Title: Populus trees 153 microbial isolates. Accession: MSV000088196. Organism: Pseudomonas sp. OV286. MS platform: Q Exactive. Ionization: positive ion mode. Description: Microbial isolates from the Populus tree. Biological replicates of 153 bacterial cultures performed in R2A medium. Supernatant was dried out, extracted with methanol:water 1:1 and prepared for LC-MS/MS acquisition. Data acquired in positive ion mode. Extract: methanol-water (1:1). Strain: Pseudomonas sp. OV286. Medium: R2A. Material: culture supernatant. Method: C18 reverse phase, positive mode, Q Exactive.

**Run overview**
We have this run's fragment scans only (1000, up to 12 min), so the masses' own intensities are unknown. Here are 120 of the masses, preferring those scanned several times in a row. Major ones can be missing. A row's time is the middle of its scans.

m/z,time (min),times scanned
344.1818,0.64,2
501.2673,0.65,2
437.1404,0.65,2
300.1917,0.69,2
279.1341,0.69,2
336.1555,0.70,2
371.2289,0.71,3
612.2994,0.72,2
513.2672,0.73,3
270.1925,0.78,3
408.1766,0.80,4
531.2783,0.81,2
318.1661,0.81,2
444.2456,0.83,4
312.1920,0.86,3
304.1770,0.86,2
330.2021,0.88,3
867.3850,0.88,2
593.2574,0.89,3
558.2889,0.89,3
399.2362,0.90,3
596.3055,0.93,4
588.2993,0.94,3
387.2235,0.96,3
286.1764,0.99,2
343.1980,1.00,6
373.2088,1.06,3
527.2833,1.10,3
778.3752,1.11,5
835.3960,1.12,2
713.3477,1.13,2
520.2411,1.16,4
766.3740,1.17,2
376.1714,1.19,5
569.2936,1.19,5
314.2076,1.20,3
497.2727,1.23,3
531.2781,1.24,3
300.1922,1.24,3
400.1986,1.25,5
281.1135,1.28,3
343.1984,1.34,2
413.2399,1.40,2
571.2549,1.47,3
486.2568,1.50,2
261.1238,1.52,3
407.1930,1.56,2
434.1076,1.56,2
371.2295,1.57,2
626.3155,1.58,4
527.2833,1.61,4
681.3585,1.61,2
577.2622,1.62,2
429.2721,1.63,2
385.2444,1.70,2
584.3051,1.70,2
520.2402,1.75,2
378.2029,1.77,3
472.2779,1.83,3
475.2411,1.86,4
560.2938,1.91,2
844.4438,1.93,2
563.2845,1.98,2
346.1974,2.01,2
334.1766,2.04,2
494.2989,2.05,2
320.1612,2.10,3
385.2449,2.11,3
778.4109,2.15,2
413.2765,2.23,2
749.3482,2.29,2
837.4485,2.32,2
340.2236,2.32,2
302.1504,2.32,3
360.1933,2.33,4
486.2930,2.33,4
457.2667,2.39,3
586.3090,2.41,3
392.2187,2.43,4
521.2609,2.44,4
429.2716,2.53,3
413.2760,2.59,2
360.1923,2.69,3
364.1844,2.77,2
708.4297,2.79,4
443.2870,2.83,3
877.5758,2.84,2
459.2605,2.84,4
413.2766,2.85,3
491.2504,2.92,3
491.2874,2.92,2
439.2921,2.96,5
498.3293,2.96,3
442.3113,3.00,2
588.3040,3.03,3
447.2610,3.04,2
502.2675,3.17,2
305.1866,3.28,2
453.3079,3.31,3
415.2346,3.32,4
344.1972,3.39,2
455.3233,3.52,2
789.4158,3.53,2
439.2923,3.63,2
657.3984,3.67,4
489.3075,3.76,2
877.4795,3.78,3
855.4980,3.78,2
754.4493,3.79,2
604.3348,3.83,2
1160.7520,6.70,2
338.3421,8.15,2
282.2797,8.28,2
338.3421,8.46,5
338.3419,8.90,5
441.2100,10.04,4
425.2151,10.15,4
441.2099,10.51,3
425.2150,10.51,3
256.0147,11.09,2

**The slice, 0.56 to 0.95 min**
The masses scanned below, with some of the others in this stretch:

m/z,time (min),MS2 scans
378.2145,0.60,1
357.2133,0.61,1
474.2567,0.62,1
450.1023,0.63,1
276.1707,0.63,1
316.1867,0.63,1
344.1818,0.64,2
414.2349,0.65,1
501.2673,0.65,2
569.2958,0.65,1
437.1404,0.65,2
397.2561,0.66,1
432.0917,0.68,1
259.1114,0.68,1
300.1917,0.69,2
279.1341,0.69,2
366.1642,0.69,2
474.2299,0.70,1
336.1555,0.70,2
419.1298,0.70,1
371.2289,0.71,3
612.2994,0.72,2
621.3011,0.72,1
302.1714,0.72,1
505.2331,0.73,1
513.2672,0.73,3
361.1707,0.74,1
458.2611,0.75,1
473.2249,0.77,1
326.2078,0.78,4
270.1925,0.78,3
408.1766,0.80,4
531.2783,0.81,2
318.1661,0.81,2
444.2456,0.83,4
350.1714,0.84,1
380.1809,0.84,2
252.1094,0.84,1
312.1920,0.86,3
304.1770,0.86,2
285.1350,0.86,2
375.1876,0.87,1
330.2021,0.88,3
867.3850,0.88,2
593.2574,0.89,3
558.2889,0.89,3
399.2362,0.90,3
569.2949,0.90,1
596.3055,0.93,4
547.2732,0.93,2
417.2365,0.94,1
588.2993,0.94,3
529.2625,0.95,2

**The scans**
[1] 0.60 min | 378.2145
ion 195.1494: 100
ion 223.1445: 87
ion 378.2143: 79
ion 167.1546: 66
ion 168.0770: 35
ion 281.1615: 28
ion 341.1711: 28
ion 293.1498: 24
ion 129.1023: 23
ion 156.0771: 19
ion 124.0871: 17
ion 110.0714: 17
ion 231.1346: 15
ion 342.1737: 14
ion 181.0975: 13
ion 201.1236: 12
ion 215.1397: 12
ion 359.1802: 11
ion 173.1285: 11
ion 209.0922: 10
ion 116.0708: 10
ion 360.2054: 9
The ion is C18H28N5O4+. Confidence 0.91.
Assigned peaks:
  110.0714 = C5H8N3+
  116.0708 = C5H10NO2+
  124.0871 = C6H10N3+
  156.0771 = C6H10N3O2+
  167.1546 = C10H19N2+
  168.0770 = C7H10N3O2+
  173.1285 = C8H17N2O2+
  181.0975 = C9H13N2O2+ (loss of C9H15N3O2)
  195.1494 = C11H19N2O+ (loss of C7H9N3O3)
  201.1236 = C9H17N2O3+ (loss of C9H11N3O)
  209.0922 = C10H13N2O3+ (loss of C8H15N3O)
  215.1397 = C10H19N2O3+ (loss of C8H9N3O)
  223.1445 = C12H19N2O2+ (loss of C6H9N3O2)
  231.1346 = C10H19N2O4+ (loss of C8H9N3)
  281.1615 = C13H21N4O3+ (loss of C5H7NO)
  293.1498 = C15H21N2O4+ (loss of C3H7N3)
  378.2143 = precursor

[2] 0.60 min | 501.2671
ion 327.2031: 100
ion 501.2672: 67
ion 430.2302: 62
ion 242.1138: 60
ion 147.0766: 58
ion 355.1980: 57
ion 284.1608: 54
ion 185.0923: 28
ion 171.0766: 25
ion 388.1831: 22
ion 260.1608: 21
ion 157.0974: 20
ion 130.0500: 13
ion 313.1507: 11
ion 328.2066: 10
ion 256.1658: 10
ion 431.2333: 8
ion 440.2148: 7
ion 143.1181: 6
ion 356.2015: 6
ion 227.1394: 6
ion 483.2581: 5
Ion C21H37N6O8+, likely [M+H]+ of C21H36N6O8; structure open. Confidence 0.99.
Assigned peaks:
  130.0500 = C5H8NO3+
  143.1181 = C7H15N2O+
  147.0766 = C5H11N2O3+
  157.0974 = C7H13N2O2+
  171.0766 = C7H11N2O3+
  185.0923 = C8H13N2O3+
  227.1394 = C11H19N2O3+
  242.1138 = C10H16N3O4+
  256.1658 = C12H22N3O3+
  260.1608 = C11H22N3O4+
  284.1608 = C13H22N3O4+
  313.1507 = C13H21N4O5+ (loss of C8H16N2O3)
  327.2031 = C15H27N4O4+ (loss of C6H10N2O4)
  355.1980 = C16H27N4O5+ (loss of C5H10N2O3)
  388.1831 = C15H26N5O7+ (loss of C6H11NO)
  430.2302 = C18H32N5O7+ (loss of C3H5NO)
  440.2148 = C19H30N5O7+ (loss of C2H7NO)
  483.2581 = C21H35N6O7+ (loss of H2O)
  501.2672 = precursor

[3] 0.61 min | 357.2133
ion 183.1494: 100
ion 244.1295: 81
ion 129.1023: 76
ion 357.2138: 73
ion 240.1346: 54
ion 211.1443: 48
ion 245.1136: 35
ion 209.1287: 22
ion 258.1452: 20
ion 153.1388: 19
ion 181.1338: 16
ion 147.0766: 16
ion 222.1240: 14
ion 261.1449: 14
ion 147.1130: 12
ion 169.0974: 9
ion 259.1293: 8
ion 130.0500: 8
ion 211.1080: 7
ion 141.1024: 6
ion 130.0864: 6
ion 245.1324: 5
Ion C16H29N4O5+, likely [M+H]+ of C16H28N4O5; structure open. Confidence 0.98.
Assigned peaks:
  130.0500 = C5H8NO3+
  130.0864 = C6H12NO2+
  141.1024 = C7H13N2O+
  147.0766 = C5H11N2O3+
  147.1130 = C6H15N2O2+
  153.1388 = C9H17N2+
  169.0974 = C8H13N2O2+ (loss of C8H16N2O3)
  181.1338 = C10H17N2O+ (loss of C6H12N2O4)
  183.1494 = C10H19N2O+ (loss of C6H10N2O4)
  209.1287 = C11H17N2O2+ (loss of C5H12N2O3)
  211.1080 = C10H15N2O3+ (loss of C6H14N2O2)
  211.1443 = C11H19N2O2+ (loss of C5H10N2O3)
  222.1240 = C11H16N3O2+ (loss of C5H13NO3)
  240.1346 = C11H18N3O3+ (loss of C5H11NO2)
  244.1295 = C10H18N3O4+ (loss of C6H11NO)
  245.1136 = C10H17N2O5+ (loss of C6H12N2)
  258.1452 = C11H20N3O4+ (loss of C5H9NO)
  259.1293 = C11H19N2O5+ (loss of C5H10N2)
  261.1449 = C11H21N2O5+ (loss of C5H8N2)
  357.2138 = precursor

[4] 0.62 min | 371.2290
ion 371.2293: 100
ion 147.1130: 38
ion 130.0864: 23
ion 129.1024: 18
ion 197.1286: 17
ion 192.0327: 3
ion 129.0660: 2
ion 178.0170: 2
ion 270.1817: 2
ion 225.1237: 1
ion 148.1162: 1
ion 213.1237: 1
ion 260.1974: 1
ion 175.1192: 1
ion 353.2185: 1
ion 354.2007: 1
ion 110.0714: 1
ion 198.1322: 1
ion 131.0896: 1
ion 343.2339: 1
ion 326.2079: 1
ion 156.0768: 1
Ion C17H31N4O5+, likely [M+H]+ of C17H30N4O5; structure open. Confidence 0.97. Likely class: Polypeptides.
Assigned peaks:
  129.0660 = C5H9N2O2+
  130.0864 = C6H12NO2+
  147.1130 = C6H15N2O2+
  197.1286 = C10H17N2O2+ (loss of C7H14N2O3)
  270.1817 = C13H24N3O3+ (loss of C4H7NO2)
  371.2293 = precursor
Possible structures for C17H30N4O5 [M+H]+ (probability):
  Pyroglutamylisoleucyllysine, CCC(C)C(NC(=O)C1CCC(=O)N1)C(=O)NC(CCCCN)C(=O)O, p=24%
  PyroGlu-Leu-Lys, CC(C)CC(NC(=O)C1CCC(=O)N1)C(=O)NC(CCCCN)C(=O)O, p=18%
  other, p=58%

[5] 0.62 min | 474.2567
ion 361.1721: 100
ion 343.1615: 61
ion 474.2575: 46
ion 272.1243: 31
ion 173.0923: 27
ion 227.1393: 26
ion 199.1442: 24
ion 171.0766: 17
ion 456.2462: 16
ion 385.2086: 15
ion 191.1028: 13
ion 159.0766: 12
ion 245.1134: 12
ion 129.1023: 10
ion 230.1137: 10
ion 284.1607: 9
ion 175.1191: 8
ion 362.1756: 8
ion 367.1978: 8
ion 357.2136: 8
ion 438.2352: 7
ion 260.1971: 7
Ion C20H36N5O8+, likely [M+H]+ of C20H35N5O8; structure open. Confidence 0.80.
Assigned peaks:
  159.0766 = C6H11N2O3+
  171.0766 = C7H11N2O3+
  173.0923 = C7H13N2O3+
  175.1191 = C6H15N4O2+
  191.1028 = C7H15N2O4+
  199.1442 = C10H19N2O2+
  227.1393 = C11H19N2O3+
  230.1137 = C9H16N3O4+
  245.1134 = C10H17N2O5+
  260.1971 = C12H26N3O3+
  272.1243 = C11H18N3O5+
  284.1607 = C13H22N3O4+ (loss of C7H14N2O4)
  343.1615 = C14H23N4O6+ (loss of C6H13NO2)
  357.2136 = C16H29N4O5+ (loss of C4H7NO3)
  361.1721 = C14H25N4O7+ (loss of C6H11NO)
  367.1978 = C17H27N4O5+ (loss of C3H9NO3)
  385.2086 = C17H29N4O6+ (loss of C3H7NO2)
  438.2352 = C20H32N5O6+ (loss of 2 H2O)
  456.2462 = C20H34N5O7+ (loss of H2O)
  474.2575 = precursor

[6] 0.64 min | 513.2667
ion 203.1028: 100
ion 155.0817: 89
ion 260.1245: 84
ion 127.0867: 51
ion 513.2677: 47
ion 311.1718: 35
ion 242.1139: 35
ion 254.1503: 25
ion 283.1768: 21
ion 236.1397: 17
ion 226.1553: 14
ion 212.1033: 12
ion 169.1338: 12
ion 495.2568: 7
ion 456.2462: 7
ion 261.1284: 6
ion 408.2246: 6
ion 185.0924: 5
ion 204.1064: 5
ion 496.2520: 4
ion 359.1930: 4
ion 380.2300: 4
[M+H]+ of C22H36N6O8; probably CC(C)C(NC(=O)C1CCCN1C(=O)CN)C(=O)NCC(=O)N1CCCC1C(=O)NC(CO)C(=O)O or a near isomer. Confidence 0.71.
Assigned peaks:
  127.0867 = C6H11N2O+
  155.0817 = C7H11N2O2+
  169.1338 = C9H17N2O+
  185.0924 = C8H13N2O3+
  203.1028 = C8H15N2O4+
  212.1033 = C9H14N3O3+
  226.1553 = C11H20N3O2+
  236.1397 = C12H18N3O2+
  242.1139 = C10H16N3O4+
  254.1503 = C12H20N3O3+
  260.1245 = C10H18N3O5+
  283.1768 = C13H23N4O3+
  311.1718 = C14H23N4O4+
  359.1930 = C15H27N4O6+ (loss of C7H10N2O2)
  408.2246 = C19H30N5O5+ (loss of C3H7NO3)
  456.2462 = C20H34N5O7+ (loss of C2H3NO)
  495.2568 = C22H35N6O7+ (loss of H2O)
  513.2677 = precursor

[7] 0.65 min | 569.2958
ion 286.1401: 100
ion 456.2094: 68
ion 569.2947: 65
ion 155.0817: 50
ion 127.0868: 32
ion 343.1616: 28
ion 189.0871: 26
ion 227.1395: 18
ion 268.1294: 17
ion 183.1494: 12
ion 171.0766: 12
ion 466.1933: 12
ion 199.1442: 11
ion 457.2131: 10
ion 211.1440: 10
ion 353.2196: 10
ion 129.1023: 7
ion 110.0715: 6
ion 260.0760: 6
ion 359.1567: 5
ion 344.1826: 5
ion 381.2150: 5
Ion C25H41N6O9+, likely [M+H]+ of C25H40N6O9; structure open. Confidence 0.95.
Assigned peaks:
  110.0715 = C5H8N3+
  127.0868 = C6H11N2O+
  155.0817 = C7H11N2O2+
  171.0766 = C7H11N2O3+
  183.1494 = C10H19N2O+
  189.0871 = C7H13N2O4+
  199.1442 = C10H19N2O2+
  211.1440 = C11H19N2O2+
  227.1395 = C11H19N2O3+
  260.0760 = C10H14NO7+
  268.1294 = C12H18N3O4+
  286.1401 = C12H20N3O5+
  343.1616 = C14H23N4O6+
  344.1826 = C15H26N3O6+
  353.2196 = C17H29N4O4+
  359.1567 = C14H23N4O7+
  456.2094 = C19H30N5O8+ (loss of C6H11NO)
  466.1933 = C20H28N5O8+ (loss of C5H13NO)
  569.2947 = precursor

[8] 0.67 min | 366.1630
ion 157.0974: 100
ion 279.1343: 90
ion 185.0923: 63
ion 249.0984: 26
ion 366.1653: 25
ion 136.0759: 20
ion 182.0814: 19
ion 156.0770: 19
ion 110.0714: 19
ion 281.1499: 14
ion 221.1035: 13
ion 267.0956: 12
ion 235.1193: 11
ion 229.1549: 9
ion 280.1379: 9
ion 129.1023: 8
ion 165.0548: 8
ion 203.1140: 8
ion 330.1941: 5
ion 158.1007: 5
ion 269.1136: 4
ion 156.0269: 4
[M+Na]+ of C15H25N3O6; a weak lead is Pro-Glu-Val, CC(C)C(NC(=O)C(CCC(=O)O)NC(=O)C1CCCN1)C(=O)O or something close to it. Confidence 0.50.
Assigned peaks:
  110.0714 = C5H8N3+
  136.0759 = C8H10NO+
  156.0770 = C6H10N3O2+
  157.0974 = C7H13N2O2+
  165.0548 = C9H9O3+
  182.0814 = C9H12NO3+ (loss of C6H13N2NaO3)
  185.0923 = C8H13N2O3+ (loss of C7H12NNaO3)
  229.1549 = C11H21N2O3+ (loss of C4H4NNaO3)
  267.0956 = C10H16N2NaO5+ (loss of C5H9NO)
  279.1343 = C14H19N2O4+
  281.1499 = C14H21N2O4+ (loss of CH4NNaO2)
  366.1653 = precursor
Possible structures for C15H25N3O6 [M+Na]+ (probability):
  Pro-Glu-Val, CC(C)C(NC(=O)C(CCC(=O)O)NC(=O)C1CCCN1)C(=O)O, p=26%
  other, p=74%

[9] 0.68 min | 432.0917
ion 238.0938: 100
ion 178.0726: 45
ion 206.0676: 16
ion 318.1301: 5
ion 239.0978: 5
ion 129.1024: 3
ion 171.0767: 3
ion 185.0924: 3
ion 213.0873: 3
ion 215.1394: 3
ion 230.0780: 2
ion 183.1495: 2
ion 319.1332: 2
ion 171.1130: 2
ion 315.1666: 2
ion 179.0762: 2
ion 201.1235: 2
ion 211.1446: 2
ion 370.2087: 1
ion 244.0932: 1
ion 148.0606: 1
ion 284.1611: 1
Ion formula probably C14H19N5O9P+. Confidence 0.64.
Assigned peaks:
  178.0726 = C7H8N5O+
  206.0676 = C8H8N5O2+
  238.0938 = C9H12N5O3+ (loss of C5H7O6P)
Possible structures for C14H18N5O9P [M+H]+ (probability):
  COC(=O)C(C)Nc1nc2c(ncn2C2OC3COP(=O)(O)OC3C2O)c(=O)[nH]1 (in silico), p=12%
  other, p=88%

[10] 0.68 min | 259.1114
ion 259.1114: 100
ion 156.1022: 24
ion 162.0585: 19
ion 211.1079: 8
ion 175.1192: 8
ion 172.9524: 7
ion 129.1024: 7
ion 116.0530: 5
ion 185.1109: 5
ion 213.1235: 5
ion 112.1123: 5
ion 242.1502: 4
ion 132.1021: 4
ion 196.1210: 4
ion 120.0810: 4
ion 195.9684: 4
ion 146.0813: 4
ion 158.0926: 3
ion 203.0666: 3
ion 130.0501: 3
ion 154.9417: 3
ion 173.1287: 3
Candidate ion formulas, none certain: C11H19N2O3S+ 0.40. Neutral losses: CH4S to 211.1079, C2H2O3 to 185.1109. By mass alone: 173.1287 C8H17N2O2+, 156.1022 C8H14NO2+, 146.0813 C6H12NO3+, 132.1021 C6H14NO2+, 130.0501 C5H8NO3+, 112.1123 C7H14N+.

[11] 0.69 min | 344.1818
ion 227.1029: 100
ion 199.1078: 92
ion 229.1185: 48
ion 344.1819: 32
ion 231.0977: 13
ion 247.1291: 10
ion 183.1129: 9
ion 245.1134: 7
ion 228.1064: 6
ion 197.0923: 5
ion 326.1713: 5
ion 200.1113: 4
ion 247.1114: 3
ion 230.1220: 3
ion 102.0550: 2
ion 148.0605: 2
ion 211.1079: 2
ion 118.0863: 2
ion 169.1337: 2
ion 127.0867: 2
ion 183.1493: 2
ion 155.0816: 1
Comes out with scan 8, and the two masses fit one molecule, C15H25N3O6, as [M+Na]+ there and [M+H]+ here. [M+H]+ of C15H25N3O6; a weak lead is Pro-Glu-Val, CC(C)C(NC(=O)C(CCC(=O)O)NC(=O)C1CCCN1)C(=O)O or something close to it. Confidence 0.62.
Assigned peaks:
  183.1129 = C9H15N2O2+ (loss of C6H11NO4)
  197.0923 = C9H13N2O3+ (loss of C6H13NO3)
  199.1078 = C9H15N2O3+ (loss of C6H11NO3)
  227.1029 = C10H15N2O4+ (loss of C5H11NO2)
  229.1185 = C10H17N2O4+ (loss of C5H9NO2)
  231.0977 = C9H15N2O5+ (loss of C6H11NO)
  245.1134 = C10H17N2O5+ (loss of C5H9NO)
  247.1291 = C10H19N2O5+ (loss of C5H7NO)
  326.1713 = C15H24N3O5+ (loss of H2O)
  344.1819 = precursor

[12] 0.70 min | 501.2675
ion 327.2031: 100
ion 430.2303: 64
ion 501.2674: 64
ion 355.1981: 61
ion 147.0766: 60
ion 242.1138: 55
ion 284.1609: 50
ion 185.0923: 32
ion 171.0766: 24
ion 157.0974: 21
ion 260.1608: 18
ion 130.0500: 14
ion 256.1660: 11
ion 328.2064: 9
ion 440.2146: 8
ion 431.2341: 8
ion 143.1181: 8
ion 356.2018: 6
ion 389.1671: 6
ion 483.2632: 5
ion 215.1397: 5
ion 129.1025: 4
Ion C21H37N6O8+, likely [M+H]+ of C21H36N6O8; structure open. Confidence 0.99.
Assigned peaks:
  130.0500 = C5H8NO3+
  143.1181 = C7H15N2O+
  147.0766 = C5H11N2O3+
  157.0974 = C7H13N2O2+
  171.0766 = C7H11N2O3+
  185.0923 = C8H13N2O3+
  215.1397 = C10H19N2O3+
  242.1138 = C10H16N3O4+
  256.1660 = C12H22N3O3+
  260.1608 = C11H22N3O4+
  284.1609 = C13H22N3O4+
  327.2031 = C15H27N4O4+ (loss of C6H10N2O4)
  355.1981 = C16H27N4O5+ (loss of C5H10N2O3)
  389.1671 = C15H25N4O8+ (loss of C6H12N2)
  430.2303 = C18H32N5O7+ (loss of C3H5NO)
  440.2146 = C19H30N5O7+ (loss of C2H7NO)
  501.2674 = precursor

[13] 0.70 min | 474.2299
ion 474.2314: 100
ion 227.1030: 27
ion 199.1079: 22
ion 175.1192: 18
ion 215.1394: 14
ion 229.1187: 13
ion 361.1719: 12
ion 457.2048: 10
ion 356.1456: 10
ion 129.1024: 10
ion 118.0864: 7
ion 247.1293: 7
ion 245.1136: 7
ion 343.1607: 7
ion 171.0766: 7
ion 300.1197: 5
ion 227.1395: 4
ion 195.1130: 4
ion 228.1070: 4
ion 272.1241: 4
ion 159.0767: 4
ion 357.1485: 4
Candidate ion formulas, none certain: C18H32N7O8+ 0.19. Neutral losses: NH3 to 457.2048. By mass alone: 171.0766 C7H11N2O3+, 159.0767 C6H11N2O3+, 118.0864 C5H12NO2+.

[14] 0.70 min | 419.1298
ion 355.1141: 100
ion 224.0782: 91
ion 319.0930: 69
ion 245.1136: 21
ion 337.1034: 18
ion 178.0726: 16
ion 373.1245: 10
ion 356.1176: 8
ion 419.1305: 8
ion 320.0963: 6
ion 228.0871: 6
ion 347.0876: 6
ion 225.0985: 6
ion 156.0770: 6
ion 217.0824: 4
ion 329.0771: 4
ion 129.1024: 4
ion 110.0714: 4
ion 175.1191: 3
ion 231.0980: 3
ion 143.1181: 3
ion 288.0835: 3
Ion C16H23N2O11+, likely [M+H]+ of C16H22N2O11; structure open. Confidence 0.73.
Assigned peaks:
  217.0824 = C8H13N2O5+
  228.0871 = C10H14NO5+ (loss of C6H9NO6)
  245.1136 = C10H17N2O5+ (loss of C6H6O6)
  319.0930 = C15H15N2O6+
  337.1034 = C15H17N2O7+
  347.0876 = C16H15N2O7+
  355.1141 = C15H19N2O8+ (loss of CH2O2 + H2O)
  373.1245 = C15H21N2O9+ (loss of CH2O2)
  419.1305 = precursor

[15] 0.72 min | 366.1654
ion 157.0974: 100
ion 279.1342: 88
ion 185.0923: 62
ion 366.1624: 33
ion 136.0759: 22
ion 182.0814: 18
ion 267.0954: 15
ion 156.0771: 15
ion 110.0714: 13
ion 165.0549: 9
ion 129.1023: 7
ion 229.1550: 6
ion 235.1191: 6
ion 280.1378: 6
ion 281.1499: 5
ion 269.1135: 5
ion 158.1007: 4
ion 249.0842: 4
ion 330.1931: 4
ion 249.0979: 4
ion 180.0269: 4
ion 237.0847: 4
Ion C15H25N3NaO6+, likely [M+Na]+ of C15H25N3O6; structure open. Confidence 0.93.
Assigned peaks:
  110.0714 = C5H8N3+
  136.0759 = C8H10NO+
  156.0771 = C6H10N3O2+
  157.0974 = C7H13N2O2+
  165.0549 = C9H9O3+
  182.0814 = C9H12NO3+ (loss of C6H13N2NaO3)
  185.0923 = C8H13N2O3+ (loss of C7H12NNaO3)
  229.1550 = C11H21N2O3+ (loss of C4H4NNaO3)
  249.0842 = C10H14N2NaO4+ (loss of C5H11NO2)
  267.0954 = C10H16N2NaO5+ (loss of C5H9NO)
  269.1135 = C12H17N2O5+ (loss of C3H8NNaO)
  279.1342 = C14H19N2O4+
  281.1499 = C14H21N2O4+ (loss of CH4NNaO2)
  366.1624 = precursor
Possible structures for C15H25N3O6 [M+Na]+ (probability):
  Pro-Glu-Val, CC(C)C(NC(=O)C(CCC(=O)O)NC(=O)C1CCCN1)C(=O)O, p=26%
  other, p=74%

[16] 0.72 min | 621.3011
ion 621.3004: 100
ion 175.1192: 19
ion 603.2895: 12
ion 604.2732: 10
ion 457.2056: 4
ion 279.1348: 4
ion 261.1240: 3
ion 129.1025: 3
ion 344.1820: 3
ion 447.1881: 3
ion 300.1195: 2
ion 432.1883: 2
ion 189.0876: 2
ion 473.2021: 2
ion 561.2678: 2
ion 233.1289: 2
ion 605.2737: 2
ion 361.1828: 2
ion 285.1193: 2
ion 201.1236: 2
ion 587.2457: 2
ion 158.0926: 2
Ion C27H41N8O9+, likely [M+H]+ of C27H40N8O9; structure open. Confidence 0.80.
Assigned peaks:
  158.0926 = C6H12N3O2+
  175.1192 = C6H15N4O2+
  201.1236 = C9H17N2O3+
  233.1289 = C13H17N2O2+
  261.1240 = C14H17N2O3+
  361.1828 = C13H25N6O6+
  432.1883 = C20H26N5O6+ (loss of C7H15N3O3)
  447.1881 = C21H27N4O7+ (loss of C6H14N4O2)
  457.2056 = C18H29N6O8+ (loss of C9H12N2O)
  561.2678 = C26H37N6O8+ (loss of CH4N2O)
  603.2895 = C27H39N8O8+ (loss of H2O)
  604.2732 = C27H38N7O9+ (loss of NH3)
  621.3004 = precursor

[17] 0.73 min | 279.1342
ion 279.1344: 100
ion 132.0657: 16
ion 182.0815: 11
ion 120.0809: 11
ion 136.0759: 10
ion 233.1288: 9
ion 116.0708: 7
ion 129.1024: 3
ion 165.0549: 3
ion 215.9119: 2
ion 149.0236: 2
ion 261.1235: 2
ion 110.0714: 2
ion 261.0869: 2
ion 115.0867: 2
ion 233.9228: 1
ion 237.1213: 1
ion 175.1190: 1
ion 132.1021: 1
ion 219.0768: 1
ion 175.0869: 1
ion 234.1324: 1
The ion is C14H19N2O4+. Confidence 1.00. Likely class: Carboxylic acids and derivatives.
Assigned peaks:
  115.0867 = C5H11N2O+ (loss of C9H8O3)
  116.0708 = C5H10NO2+ (loss of C9H9NO2)
  132.0657 = C5H10NO3+ (loss of C9H9NO)
  132.1021 = C6H14NO2+ (loss of C8H5NO2)
  136.0759 = C8H10NO+ (loss of C6H9NO3)
  149.0236 = C8H5O3+ (loss of C6H14N2O)
  165.0549 = C9H9O3+ (loss of C5H10N2O)
  175.0869 = C10H11N2O+ (loss of C4H8O3)
  182.0815 = C9H12NO3+ (loss of C5H7NO)
  219.0768 = C11H11N2O3+ (loss of C3H8O)
  233.1288 = C13H17N2O2+ (loss of CH2O2)
  261.1235 = C14H17N2O3+ (loss of H2O)
  279.1344 = precursor

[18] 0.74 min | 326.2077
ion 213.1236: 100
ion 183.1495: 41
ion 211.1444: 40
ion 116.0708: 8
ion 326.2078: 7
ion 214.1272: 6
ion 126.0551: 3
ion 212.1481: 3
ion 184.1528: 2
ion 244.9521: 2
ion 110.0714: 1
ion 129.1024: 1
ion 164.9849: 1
Ion C16H28N3O4+, likely [M+H]+ of C16H27N3O4; structure open. Confidence 1.00.
Assigned peaks:
  116.0708 = C5H10NO2+
  183.1495 = C10H19N2O+ (loss of C6H9NO3)
  211.1444 = C11H19N2O2+ (loss of C5H9NO2)
  213.1236 = C10H17N2O3+ (loss of C6H11NO)
  326.2078 = precursor
Possible structures for C16H27N3O4 [M+H]+ (probability):
  Ile-Pro-Pro, CCC(C)C(N)C(=O)N1CCCC1C(=O)N1CCCC1C(=O)O, p=47%
  Leu-Pro-Pro, CC(C)CC(N)C(=O)N1CCCC1C(=O)N1CCCC1C(=O)O, p=32%
  other, p=21%

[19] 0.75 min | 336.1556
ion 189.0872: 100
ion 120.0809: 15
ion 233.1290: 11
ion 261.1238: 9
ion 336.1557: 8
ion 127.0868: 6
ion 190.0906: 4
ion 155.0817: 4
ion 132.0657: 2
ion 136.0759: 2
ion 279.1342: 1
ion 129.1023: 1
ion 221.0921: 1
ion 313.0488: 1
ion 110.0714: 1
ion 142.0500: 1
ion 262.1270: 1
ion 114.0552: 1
Ion C16H22N3O5+, likely [M+H]+ of C16H21N3O5; structure open. Confidence 0.99.
Assigned peaks:
  127.0868 = C6H11N2O+
  155.0817 = C7H11N2O2+ (loss of C9H11NO3)
  189.0872 = C7H13N2O4+ (loss of C9H9NO)
  233.1290 = C13H17N2O2+ (loss of C3H5NO3)
  261.1238 = C14H17N2O3+ (loss of C2H5NO2)
  336.1557 = precursor
Possible structures for C16H21N3O5 [M+H]+ (probability):
  NC(Cc1ccccc1)C(=O)NCC(=O)N1CC(O)CC1C(=O)O (in silico), p=14%
  NC(Cc1ccccc1)C(=O)N1CC(O)CC1C(=O)NCC(=O)O (in silico), p=6%
  other, p=80%

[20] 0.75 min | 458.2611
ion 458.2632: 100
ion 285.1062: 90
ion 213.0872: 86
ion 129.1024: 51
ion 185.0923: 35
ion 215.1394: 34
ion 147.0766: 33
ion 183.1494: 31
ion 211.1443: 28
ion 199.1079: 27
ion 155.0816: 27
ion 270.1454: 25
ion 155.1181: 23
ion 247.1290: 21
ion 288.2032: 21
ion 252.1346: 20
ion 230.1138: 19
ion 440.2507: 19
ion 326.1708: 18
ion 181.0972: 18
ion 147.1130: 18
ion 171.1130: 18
Ion formula probably C20H36N5O7+. Confidence 0.52.
Assigned peaks:
  147.0766 = C5H11N2O3+
  147.1130 = C6H15N2O2+
  155.0816 = C7H11N2O2+
  155.1181 = C8H15N2O+
  171.1130 = C8H15N2O2+
  181.0972 = C9H13N2O2+
  183.1494 = C10H19N2O+
  185.0923 = C8H13N2O3+
  199.1079 = C9H15N2O3+
  211.1443 = C11H19N2O2+
  213.0872 = C9H13N2O4+
  215.1394 = C10H19N2O3+
  230.1138 = C9H16N3O4+
  247.1290 = C10H19N2O5+
  252.1346 = C12H18N3O3+
  270.1454 = C12H20N3O4+ (loss of C8H16N2O3)
  285.1062 = C10H15N5O5+•
  288.2032 = C12H26N5O3+ (loss of C8H10O4)
  326.1708 = C15H24N3O5+ (loss of C5H12N2O2)
  440.2507 = C20H34N5O6+ (loss of H2O)
  458.2632 = precursor

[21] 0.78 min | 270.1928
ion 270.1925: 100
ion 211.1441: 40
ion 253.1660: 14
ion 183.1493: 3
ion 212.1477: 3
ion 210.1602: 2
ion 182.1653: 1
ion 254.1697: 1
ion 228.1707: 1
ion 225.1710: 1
Ion C12H24N5O2+, likely [M+H]+ of C12H23N5O2; structure open. Confidence 0.99. Likely class: Carboxylic acids and derivatives.
Assigned peaks:
  183.1493 = C10H19N2O+ (loss of C2H5N3O)
  210.1602 = C11H20N3O+ (loss of CH4N2O)
  211.1441 = C11H19N2O2+ (loss of CH5N3)
  253.1660 = C12H21N4O2+ (loss of NH3)
  270.1925 = precursor
Possible structures for C12H23N5O2 [M+H]+ (probability):
  cyclo(L-Leu-Arg), CC(C)CC1NC(=O)C(CCCNC(=N)N)NC1=O, p=43%
  CCC(C)C1NC(=O)C(CCCNC(=N)N)NC1=O (in silico), p=4%
  other, p=53%

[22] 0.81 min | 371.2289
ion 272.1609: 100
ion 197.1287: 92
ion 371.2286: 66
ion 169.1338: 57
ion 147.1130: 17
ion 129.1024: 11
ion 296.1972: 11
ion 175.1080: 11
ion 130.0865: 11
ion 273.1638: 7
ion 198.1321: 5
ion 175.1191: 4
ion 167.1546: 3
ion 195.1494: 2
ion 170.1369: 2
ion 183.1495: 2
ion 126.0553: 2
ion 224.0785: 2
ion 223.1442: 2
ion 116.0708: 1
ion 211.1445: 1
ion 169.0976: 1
Ion C17H31N4O5+, likely [M+H]+ of C17H30N4O5; structure open. Confidence 0.99.
Assigned peaks:
  130.0865 = C6H12NO2+
  147.1130 = C6H15N2O2+
  169.1338 = C9H17N2O+
  175.1080 = C7H15N2O3+ (loss of C10H16N2O2)
  175.1191 = C6H15N4O2+ (loss of C11H16O3)
  197.1287 = C10H17N2O2+ (loss of C7H14N2O3)
  272.1609 = C12H22N3O4+ (loss of C5H9NO)
  296.1972 = C15H26N3O3+ (loss of C2H5NO2)
  371.2286 = precursor

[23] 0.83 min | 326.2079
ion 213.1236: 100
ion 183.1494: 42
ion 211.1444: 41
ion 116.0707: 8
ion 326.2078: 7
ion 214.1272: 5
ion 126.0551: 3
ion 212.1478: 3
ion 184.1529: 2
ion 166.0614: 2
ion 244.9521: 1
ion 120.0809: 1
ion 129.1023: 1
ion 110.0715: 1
Ion C16H28N3O4+, likely [M+H]+ of C16H27N3O4; structure open. Confidence 1.00. Likely class: Polypeptides.
Assigned peaks:
  116.0707 = C5H10NO2+
  183.1494 = C10H19N2O+ (loss of C6H9NO3)
  211.1444 = C11H19N2O2+ (loss of C5H9NO2)
  213.1236 = C10H17N2O3+ (loss of C6H11NO)
  326.2078 = precursor
Possible structures for C16H27N3O4 [M+H]+ (probability):
  Ile-Pro-Pro, CCC(C)C(N)C(=O)N1CCCC1C(=O)N1CCCC1C(=O)O, p=47%
  Leu-Pro-Pro, CC(C)CC(N)C(=O)N1CCCC1C(=O)N1CCCC1C(=O)O, p=32%
  other, p=21%

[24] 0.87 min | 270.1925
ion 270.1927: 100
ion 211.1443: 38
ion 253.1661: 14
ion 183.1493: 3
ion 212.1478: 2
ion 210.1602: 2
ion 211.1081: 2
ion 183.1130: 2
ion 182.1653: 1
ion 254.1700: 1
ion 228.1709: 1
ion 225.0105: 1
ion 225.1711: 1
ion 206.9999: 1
Ion C12H24N5O2+, likely [M+H]+ of C12H23N5O2; structure open. Confidence 0.99. Likely class: Carboxylic acids and derivatives.
Assigned peaks:
  183.1130 = C9H15N2O2+ (loss of C3H9N3)
  183.1493 = C10H19N2O+ (loss of C2H5N3O)
  210.1602 = C11H20N3O+ (loss of CH4N2O)
  211.1443 = C11H19N2O2+ (loss of CH5N3)
  253.1661 = C12H21N4O2+ (loss of NH3)
  270.1927 = precursor
Possible structures for C12H23N5O2 [M+H]+ (probability):
  cyclo(L-Leu-Arg), CC(C)CC1NC(=O)C(CCCNC(=N)N)NC1=O, p=43%
  CCC(C)C1NC(=O)C(CCCNC(=N)N)NC1=O (in silico), p=4%
  other, p=53%

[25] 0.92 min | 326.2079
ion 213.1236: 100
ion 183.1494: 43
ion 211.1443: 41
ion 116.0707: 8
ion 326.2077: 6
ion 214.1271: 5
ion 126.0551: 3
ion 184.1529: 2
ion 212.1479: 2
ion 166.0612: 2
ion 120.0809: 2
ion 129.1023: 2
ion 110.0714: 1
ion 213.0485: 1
Ion C16H28N3O4+, likely [M+H]+ of C16H27N3O4; structure open. Confidence 1.00. Likely class: Polypeptides.
Assigned peaks:
  116.0707 = C5H10NO2+
  183.1494 = C10H19N2O+ (loss of C6H9NO3)
  211.1443 = C11H19N2O2+ (loss of C5H9NO2)
  213.1236 = C10H17N2O3+ (loss of C6H11NO)
  326.2077 = precursor
Possible structures for C16H27N3O4 [M+H]+ (probability):
  Ile-Pro-Pro, CCC(C)C(N)C(=O)N1CCCC1C(=O)N1CCCC1C(=O)O, p=47%
  Leu-Pro-Pro, CC(C)CC(N)C(=O)N1CCCC1C(=O)N1CCCC1C(=O)O, p=32%
  other, p=21%

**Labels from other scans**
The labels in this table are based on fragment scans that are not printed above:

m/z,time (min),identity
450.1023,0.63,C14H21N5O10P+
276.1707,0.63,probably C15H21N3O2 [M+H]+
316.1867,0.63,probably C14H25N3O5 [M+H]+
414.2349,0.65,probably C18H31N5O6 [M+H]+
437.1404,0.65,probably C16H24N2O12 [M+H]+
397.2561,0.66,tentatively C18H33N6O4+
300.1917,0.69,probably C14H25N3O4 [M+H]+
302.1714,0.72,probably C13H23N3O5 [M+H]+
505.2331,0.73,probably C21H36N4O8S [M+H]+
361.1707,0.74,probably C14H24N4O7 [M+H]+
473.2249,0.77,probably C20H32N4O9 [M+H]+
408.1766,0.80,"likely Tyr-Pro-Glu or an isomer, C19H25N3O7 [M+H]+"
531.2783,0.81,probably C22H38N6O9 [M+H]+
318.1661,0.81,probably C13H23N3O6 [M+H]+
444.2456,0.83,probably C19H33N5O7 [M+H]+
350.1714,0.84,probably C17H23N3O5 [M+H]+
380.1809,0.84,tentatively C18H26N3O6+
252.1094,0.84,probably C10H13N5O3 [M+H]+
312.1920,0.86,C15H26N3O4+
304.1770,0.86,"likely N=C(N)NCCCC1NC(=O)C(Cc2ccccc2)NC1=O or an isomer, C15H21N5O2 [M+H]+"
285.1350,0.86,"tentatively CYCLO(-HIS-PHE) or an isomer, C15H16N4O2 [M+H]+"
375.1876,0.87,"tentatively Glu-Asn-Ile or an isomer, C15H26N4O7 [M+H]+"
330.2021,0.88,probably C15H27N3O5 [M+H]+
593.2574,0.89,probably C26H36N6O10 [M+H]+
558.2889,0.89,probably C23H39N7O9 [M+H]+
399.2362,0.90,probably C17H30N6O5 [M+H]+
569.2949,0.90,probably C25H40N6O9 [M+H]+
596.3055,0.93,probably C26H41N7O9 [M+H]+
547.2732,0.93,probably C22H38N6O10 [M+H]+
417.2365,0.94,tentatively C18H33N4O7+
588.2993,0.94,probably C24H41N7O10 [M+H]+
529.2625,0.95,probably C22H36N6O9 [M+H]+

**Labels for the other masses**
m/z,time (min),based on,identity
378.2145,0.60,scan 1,C18H28N5O4+
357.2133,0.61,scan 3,probably C16H28N4O5 [M+H]+
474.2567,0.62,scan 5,probably C20H35N5O8 [M+H]+
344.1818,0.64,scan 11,"tentatively Pro-Glu-Val or an isomer, C15H25N3O6 [M+H]+"
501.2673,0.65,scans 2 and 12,probably C21H36N6O8 [M+H]+
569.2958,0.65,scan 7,probably C25H40N6O9 [M+H]+
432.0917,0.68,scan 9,tentatively C14H19N5O9P+
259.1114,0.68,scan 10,unknown
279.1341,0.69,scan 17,C14H19N2O4+
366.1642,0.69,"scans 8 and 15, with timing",probably [M+Na]+ of the molecule that gives 344.1818 (tentatively Pro-Glu-Val or an isomer)
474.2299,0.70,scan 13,unknown
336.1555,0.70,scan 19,probably C16H21N3O5 [M+H]+
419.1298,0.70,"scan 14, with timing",probably [M+H-H2O]+ of the molecule that gives 437.1404 (C16H24N2O12)
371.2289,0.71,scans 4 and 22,probably C17H30N4O5 [M+H]+
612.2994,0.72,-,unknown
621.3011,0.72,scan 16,probably C27H40N8O9 [M+H]+
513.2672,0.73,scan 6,"likely CC(C)C(NC(=O)C1CCCN1C(=O)CN)C(=O)NCC(=O)N1CCCC1C(=O)NC(CO)C(=O)O or an isomer, C22H36N6O8 [M+H]+"
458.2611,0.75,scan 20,tentatively C20H36N5O7+
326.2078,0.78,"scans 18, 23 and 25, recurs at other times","probably C16H27N3O4 [M+H]+ (perhaps background, or a peak's tail)"
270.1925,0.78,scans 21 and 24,probably C12H23N5O2 [M+H]+
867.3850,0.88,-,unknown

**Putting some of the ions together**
- At 0.64 min, 2 masses probably come from one molecule, tentatively Pro-Glu-Val or an isomer (C15H25N3O6): 344.1818 [M+H]+ and 366.1642 [M+Na]+.
- At 0.65 min, 2 masses probably come from one molecule, C16H24N2O12: 437.1404 [M+H]+ and 419.1298 [M+H-H2O]+.